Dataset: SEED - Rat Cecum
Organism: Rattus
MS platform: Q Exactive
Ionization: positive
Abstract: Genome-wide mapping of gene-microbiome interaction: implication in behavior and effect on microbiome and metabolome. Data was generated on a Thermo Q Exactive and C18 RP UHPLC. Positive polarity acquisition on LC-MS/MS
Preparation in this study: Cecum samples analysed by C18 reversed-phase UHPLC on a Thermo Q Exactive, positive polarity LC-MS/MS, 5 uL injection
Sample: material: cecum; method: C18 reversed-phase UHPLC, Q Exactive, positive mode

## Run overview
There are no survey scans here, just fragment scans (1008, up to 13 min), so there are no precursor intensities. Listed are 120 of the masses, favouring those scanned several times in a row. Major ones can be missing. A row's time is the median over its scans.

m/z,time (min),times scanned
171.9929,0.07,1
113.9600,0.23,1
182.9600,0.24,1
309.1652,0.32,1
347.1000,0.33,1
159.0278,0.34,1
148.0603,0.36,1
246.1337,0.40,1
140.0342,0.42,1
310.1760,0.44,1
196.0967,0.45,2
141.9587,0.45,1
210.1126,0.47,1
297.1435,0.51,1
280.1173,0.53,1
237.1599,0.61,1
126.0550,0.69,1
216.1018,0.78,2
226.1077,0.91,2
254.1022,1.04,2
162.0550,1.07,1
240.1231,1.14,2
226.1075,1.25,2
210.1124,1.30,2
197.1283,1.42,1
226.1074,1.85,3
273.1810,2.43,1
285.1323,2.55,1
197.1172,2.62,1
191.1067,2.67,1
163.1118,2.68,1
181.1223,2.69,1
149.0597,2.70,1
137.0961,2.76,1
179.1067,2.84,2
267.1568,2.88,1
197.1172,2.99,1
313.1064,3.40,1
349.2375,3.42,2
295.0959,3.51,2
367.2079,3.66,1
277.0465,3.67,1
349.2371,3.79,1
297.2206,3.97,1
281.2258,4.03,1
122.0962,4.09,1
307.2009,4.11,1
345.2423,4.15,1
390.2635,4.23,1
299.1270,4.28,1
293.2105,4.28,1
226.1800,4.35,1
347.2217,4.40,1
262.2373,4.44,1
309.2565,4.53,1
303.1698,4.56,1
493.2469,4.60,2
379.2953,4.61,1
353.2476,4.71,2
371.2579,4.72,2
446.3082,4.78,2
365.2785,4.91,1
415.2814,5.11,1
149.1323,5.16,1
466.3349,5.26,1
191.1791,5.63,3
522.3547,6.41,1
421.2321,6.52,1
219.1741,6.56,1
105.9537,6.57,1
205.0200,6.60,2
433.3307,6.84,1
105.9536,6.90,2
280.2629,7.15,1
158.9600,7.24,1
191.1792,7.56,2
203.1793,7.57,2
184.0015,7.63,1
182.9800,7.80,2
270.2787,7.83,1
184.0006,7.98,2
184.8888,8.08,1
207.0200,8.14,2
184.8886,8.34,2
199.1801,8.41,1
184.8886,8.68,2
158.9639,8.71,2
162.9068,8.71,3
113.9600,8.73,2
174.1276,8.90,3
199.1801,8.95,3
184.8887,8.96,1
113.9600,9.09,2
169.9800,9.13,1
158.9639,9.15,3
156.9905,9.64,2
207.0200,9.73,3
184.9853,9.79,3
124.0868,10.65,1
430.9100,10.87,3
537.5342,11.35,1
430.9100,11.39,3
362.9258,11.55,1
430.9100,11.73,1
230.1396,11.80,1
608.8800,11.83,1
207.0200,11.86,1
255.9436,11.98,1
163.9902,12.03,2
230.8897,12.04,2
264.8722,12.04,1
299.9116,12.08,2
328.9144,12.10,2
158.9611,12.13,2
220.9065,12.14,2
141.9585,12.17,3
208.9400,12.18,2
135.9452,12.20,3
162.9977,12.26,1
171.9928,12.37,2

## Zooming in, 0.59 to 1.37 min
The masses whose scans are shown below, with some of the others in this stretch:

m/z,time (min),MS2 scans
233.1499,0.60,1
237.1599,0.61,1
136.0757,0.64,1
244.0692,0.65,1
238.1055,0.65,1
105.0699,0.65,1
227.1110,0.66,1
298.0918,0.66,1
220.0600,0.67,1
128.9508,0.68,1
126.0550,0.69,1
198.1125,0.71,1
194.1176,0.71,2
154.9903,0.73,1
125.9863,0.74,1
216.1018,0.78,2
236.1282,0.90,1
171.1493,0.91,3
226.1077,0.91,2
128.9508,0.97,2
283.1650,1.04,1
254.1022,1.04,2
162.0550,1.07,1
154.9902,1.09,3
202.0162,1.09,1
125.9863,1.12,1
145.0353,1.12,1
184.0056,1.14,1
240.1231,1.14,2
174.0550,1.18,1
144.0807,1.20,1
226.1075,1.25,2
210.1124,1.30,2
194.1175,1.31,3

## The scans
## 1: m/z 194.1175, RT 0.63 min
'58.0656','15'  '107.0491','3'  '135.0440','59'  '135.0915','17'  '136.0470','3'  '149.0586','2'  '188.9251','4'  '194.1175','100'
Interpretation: [M]+ of C11H16NO2; best candidate, uncertain: (4-carboxyphenyl)methyl-trimethylazanium, C[N+](C)(C)Cc1ccc(C(=O)O)cc1.
Candidates for C11H16NO2 [M]+, with the chance of each: (4-carboxyphenyl)methyl-trimethylazanium, C[N+](C)(C)Cc1ccc(C(=O)O)cc1: 0.55 | (3-carboxyphenyl)methyl-trimethylazanium, C[N+](C)(C)Cc1cccc(C(=O)O)c1: 0.06 | not listed: 0.39
Fragment ions: m/z 58.0656 C3H8N+ | m/z 107.0491 C7H7O+ (loss of C4H9NO) | m/z 135.0440 C8H7O2+ (loss of C3H9N) | m/z 194.1175 C11H16NO2+ precursor

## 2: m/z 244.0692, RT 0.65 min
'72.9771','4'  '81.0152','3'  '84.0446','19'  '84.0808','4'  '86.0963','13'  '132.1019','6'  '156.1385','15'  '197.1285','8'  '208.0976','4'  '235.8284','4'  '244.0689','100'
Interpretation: Ion formula probably C10H11N3NaO3+. This ion alone may not settle the call.

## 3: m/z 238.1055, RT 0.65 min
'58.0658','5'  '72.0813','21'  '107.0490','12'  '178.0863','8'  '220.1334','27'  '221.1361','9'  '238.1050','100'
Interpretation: Fragments with one fitting formula: 107.0490 C7H7O+, 72.0813 C4H10N+, 58.0658 C3H8N+.

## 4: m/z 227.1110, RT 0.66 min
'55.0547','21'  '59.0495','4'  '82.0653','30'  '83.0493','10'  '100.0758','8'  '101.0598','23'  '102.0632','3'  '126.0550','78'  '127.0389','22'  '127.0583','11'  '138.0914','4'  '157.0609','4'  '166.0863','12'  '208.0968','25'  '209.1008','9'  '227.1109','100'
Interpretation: Likely formula C11H15NO4 ([M+H]+, ion C11H16NO4+). The selected precursor is its M+1 isotope peak.

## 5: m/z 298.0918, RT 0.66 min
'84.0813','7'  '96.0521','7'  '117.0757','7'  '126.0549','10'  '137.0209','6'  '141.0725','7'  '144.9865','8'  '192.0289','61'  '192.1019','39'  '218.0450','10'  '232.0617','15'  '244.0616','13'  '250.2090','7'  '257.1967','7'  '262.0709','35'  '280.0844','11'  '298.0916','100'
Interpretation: Likely formula C13H15NO7 ([M+H]+, ion C13H16NO7+). A better scan would help confirm this.
Fragment ions: m/z 84.0813 C5H10N+ | m/z 126.0549 C6H8NO2+ | m/z 192.0289 C9H6NO4+ | m/z 192.1019 C11H14NO2+ | m/z 218.0450 C11H8NO4+ | m/z 262.0709 C13H12NO5+ (loss of 2 H2O) | m/z 298.0916 C13H16NO7+ precursor

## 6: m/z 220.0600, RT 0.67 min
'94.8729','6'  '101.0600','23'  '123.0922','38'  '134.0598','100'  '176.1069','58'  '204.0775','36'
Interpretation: Neutral losses: C3H2O3 to 134.0598. Fragments with one fitting formula: 101.0600 C5H9O2+.

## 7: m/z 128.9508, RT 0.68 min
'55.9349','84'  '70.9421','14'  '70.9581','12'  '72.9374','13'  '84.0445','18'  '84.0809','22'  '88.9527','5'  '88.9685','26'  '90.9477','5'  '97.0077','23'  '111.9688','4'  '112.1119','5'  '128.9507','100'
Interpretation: Likely inorganic or metal-containing ion.

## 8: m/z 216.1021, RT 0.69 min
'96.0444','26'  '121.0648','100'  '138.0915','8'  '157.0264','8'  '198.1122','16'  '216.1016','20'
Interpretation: Ion formula probably C13H14NO2+.
Fragment ions: m/z 96.0444 C5H6NO+ | m/z 121.0648 C8H9O+ (loss of C5H5NO) | m/z 216.1016 C13H14NO2+ precursor

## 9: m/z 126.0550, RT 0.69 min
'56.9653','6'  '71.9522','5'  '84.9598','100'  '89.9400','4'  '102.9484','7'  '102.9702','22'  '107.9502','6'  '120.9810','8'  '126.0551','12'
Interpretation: Composition C6H8NO2+; not identified further. A better scan would help confirm this. Much of the strong signal is not assigned to this ion.

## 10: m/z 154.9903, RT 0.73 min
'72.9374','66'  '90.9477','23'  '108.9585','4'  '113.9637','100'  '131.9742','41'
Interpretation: Likely inorganic or metal-containing ion.

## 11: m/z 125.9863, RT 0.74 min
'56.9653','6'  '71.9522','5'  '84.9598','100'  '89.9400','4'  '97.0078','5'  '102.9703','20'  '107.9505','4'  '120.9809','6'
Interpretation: Probably not a sample metabolite as such: calcium adduct ion, CaC3H4NO2+.

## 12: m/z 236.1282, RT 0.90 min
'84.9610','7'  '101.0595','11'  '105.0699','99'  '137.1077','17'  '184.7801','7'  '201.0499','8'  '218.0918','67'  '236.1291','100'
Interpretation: Composition C13H18NO3+; not identified further. A better scan would help confirm this.
Fragment ions: m/z 101.0595 C5H9O2+ | m/z 105.0699 C8H9+ | m/z 236.1291 C13H18NO3+ precursor

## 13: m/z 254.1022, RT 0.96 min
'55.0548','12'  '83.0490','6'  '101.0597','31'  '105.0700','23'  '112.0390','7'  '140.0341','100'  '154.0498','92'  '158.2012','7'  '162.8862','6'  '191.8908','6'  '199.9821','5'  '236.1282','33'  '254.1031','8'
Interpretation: Likely formula C12H15NO5 ([M+H]+, ion C12H16NO5+).
Fragment ions: m/z 55.0548 C4H7+ | m/z 83.0490 C5H7O+ | m/z 101.0597 C5H9O2+ | m/z 105.0700 C8H9+ | m/z 112.0390 C5H6NO2+ | m/z 140.0341 C6H6NO3+ | m/z 154.0498 C7H8NO3+ | m/z 254.1031 C12H16NO5+ precursor

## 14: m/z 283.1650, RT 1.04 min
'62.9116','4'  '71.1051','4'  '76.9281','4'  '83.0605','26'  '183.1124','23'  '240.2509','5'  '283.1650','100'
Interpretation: Ion formula probably C14H23N2O4+. A better scan would help confirm this.
Fragment ions: m/z 83.0605 C4H7N2+ | m/z 183.1124 C9H15N2O2+ | m/z 283.1650 C14H23N2O4+ precursor

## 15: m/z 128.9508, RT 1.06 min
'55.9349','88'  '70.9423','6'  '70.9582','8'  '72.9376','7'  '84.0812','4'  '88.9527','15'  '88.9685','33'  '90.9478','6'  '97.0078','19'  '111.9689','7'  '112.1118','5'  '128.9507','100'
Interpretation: Likely inorganic or metal-containing ion.

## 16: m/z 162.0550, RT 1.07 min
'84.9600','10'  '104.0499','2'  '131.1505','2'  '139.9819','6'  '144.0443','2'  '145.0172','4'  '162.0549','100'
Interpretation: Ion formula probably C9H8NO2+.

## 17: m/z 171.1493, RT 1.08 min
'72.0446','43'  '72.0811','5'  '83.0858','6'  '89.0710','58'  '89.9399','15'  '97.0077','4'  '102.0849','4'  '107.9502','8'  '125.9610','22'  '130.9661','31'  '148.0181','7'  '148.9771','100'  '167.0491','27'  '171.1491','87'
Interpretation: Ion formula probably C9H19N2O+.

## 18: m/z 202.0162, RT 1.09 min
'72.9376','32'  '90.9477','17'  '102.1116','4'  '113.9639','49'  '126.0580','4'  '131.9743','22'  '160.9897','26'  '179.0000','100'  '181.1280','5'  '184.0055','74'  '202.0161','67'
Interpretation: Probably not a sample metabolite as such: iron adduct ion, FeC6H12NO3+.

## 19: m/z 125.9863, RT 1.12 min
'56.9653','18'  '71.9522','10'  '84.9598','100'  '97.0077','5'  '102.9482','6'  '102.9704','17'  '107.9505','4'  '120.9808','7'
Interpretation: Probably not a sample metabolite as such: calcium adduct ion, CaC3H4NO2+.

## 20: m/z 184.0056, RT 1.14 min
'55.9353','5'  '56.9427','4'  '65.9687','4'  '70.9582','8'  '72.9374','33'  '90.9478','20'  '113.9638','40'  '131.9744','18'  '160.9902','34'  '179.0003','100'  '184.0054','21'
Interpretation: Likely inorganic or metal-containing ion.

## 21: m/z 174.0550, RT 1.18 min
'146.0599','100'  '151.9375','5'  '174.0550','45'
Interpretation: [M+H]+ of C10H7NO2; best candidate, uncertain: 2-quinolinecarboxylic acid, O=C(O)c1ccc2ccccc2n1.
Candidates for C10H7NO2 [M+H]+, with the chance of each: 2-quinolinecarboxylic acid, O=C(O)c1ccc2ccccc2n1: 0.61 | not listed: 0.39
Fragment ions: m/z 146.0599 C9H8NO+ (loss of CO) | m/z 174.0550 C10H8NO2+ precursor

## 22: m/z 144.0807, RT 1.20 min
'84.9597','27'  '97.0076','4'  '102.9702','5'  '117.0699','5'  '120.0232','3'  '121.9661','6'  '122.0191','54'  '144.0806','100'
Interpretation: Likely inorganic or metal-containing ion. A better scan would help confirm this.

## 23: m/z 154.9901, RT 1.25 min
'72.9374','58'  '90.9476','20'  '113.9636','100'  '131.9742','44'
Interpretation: Likely inorganic or metal-containing ion.

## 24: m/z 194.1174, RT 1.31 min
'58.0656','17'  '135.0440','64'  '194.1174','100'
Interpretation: [M]+ of C11H16NO2; best candidate, uncertain: (4-carboxyphenyl)methyl-trimethylazanium, C[N+](C)(C)Cc1ccc(C(=O)O)cc1.
Candidates for C11H16NO2 [M]+, with the chance of each: (4-carboxyphenyl)methyl-trimethylazanium, C[N+](C)(C)Cc1ccc(C(=O)O)cc1: 0.58 | (3-carboxyphenyl)methyl-trimethylazanium, C[N+](C)(C)Cc1cccc(C(=O)O)c1: 0.06 | not listed: 0.36
Fragment ions: m/z 58.0656 C3H8N+ | m/z 135.0440 C8H7O2+ (loss of C3H9N) | m/z 194.1174 C11H16NO2+ precursor

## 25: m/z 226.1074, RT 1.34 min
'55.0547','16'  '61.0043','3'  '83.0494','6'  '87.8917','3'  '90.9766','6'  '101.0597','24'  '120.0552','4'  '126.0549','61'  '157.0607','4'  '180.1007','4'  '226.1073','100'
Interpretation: Ion formula probably C11H16NO4+.
Candidates for C11H15NO4 [M+H]+, with the chance of each: 5-(3-hydroxy-2-methyl-4-oxo-1-pyridinyl)pentanoic acid, Cc1c(O)c(=O)ccn1CCCCC(=O)O: 0.35 | not listed: 0.65
Fragment ions: m/z 55.0547 C4H7+ | m/z 83.0494 C5H7O+ | m/z 101.0597 C5H9O2+ | m/z 126.0549 C6H8NO2+ | m/z 226.1073 C11H16NO4+ precursor

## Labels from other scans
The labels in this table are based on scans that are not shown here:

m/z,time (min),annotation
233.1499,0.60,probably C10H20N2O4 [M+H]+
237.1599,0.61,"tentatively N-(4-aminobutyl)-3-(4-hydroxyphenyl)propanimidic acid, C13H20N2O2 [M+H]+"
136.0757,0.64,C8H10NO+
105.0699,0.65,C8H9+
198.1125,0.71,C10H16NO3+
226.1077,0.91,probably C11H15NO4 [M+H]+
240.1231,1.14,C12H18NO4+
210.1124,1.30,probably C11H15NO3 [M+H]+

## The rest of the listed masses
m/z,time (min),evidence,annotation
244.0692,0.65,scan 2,tentatively C10H11N3NaO3+
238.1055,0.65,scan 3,unlabelled
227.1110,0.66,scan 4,perhaps an isotope peak of C11H16NO4+
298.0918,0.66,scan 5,probably C13H15NO7 [M+H]+
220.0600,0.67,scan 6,unlabelled
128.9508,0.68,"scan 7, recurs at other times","probably an inorganic or metal-containing ion (perhaps background, or a peak's tail)"
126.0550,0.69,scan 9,probably C6H8NO2+ (the spectrum may be mixed)
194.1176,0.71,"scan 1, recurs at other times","tentatively (4-carboxyphenyl)methyl-trimethylazanium, C11H16NO2 [M]+, usually a lab contaminant (perhaps background, or a peak's tail)"
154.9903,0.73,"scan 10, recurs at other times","probably an inorganic or metal-containing ion (perhaps background, or a peak's tail)"
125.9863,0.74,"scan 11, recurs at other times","probably a calcium adduct ion (perhaps background, or a peak's tail)"
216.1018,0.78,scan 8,tentatively C13H14NO2+
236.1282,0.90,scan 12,probably C13H18NO3+
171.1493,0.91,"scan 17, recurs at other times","tentatively C9H19N2O+ (perhaps background, or a peak's tail)"
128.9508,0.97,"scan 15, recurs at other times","probably an inorganic or metal-containing ion (perhaps background, or a peak's tail)"
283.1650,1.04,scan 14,tentatively C14H23N2O4+
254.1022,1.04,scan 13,probably C12H15NO5 [M+H]+
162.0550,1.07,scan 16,tentatively C9H8NO2+
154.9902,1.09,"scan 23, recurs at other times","probably an inorganic or metal-containing ion (perhaps background, or a peak's tail)"
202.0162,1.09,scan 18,probably an iron adduct ion
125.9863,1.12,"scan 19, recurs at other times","probably a calcium adduct ion (perhaps background, or a peak's tail)"
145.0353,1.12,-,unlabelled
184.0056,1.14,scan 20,probably an inorganic or metal-containing ion
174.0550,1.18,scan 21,"tentatively 2-quinolinecarboxylic acid, C10H7NO2 [M+H]+"
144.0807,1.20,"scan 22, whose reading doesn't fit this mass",unlabelled
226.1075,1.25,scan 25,tentatively C11H16NO4+
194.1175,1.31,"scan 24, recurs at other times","tentatively (4-carboxyphenyl)methyl-trimethylazanium, C11H16NO2 [M]+, usually a lab contaminant (perhaps background, or a peak's tail)"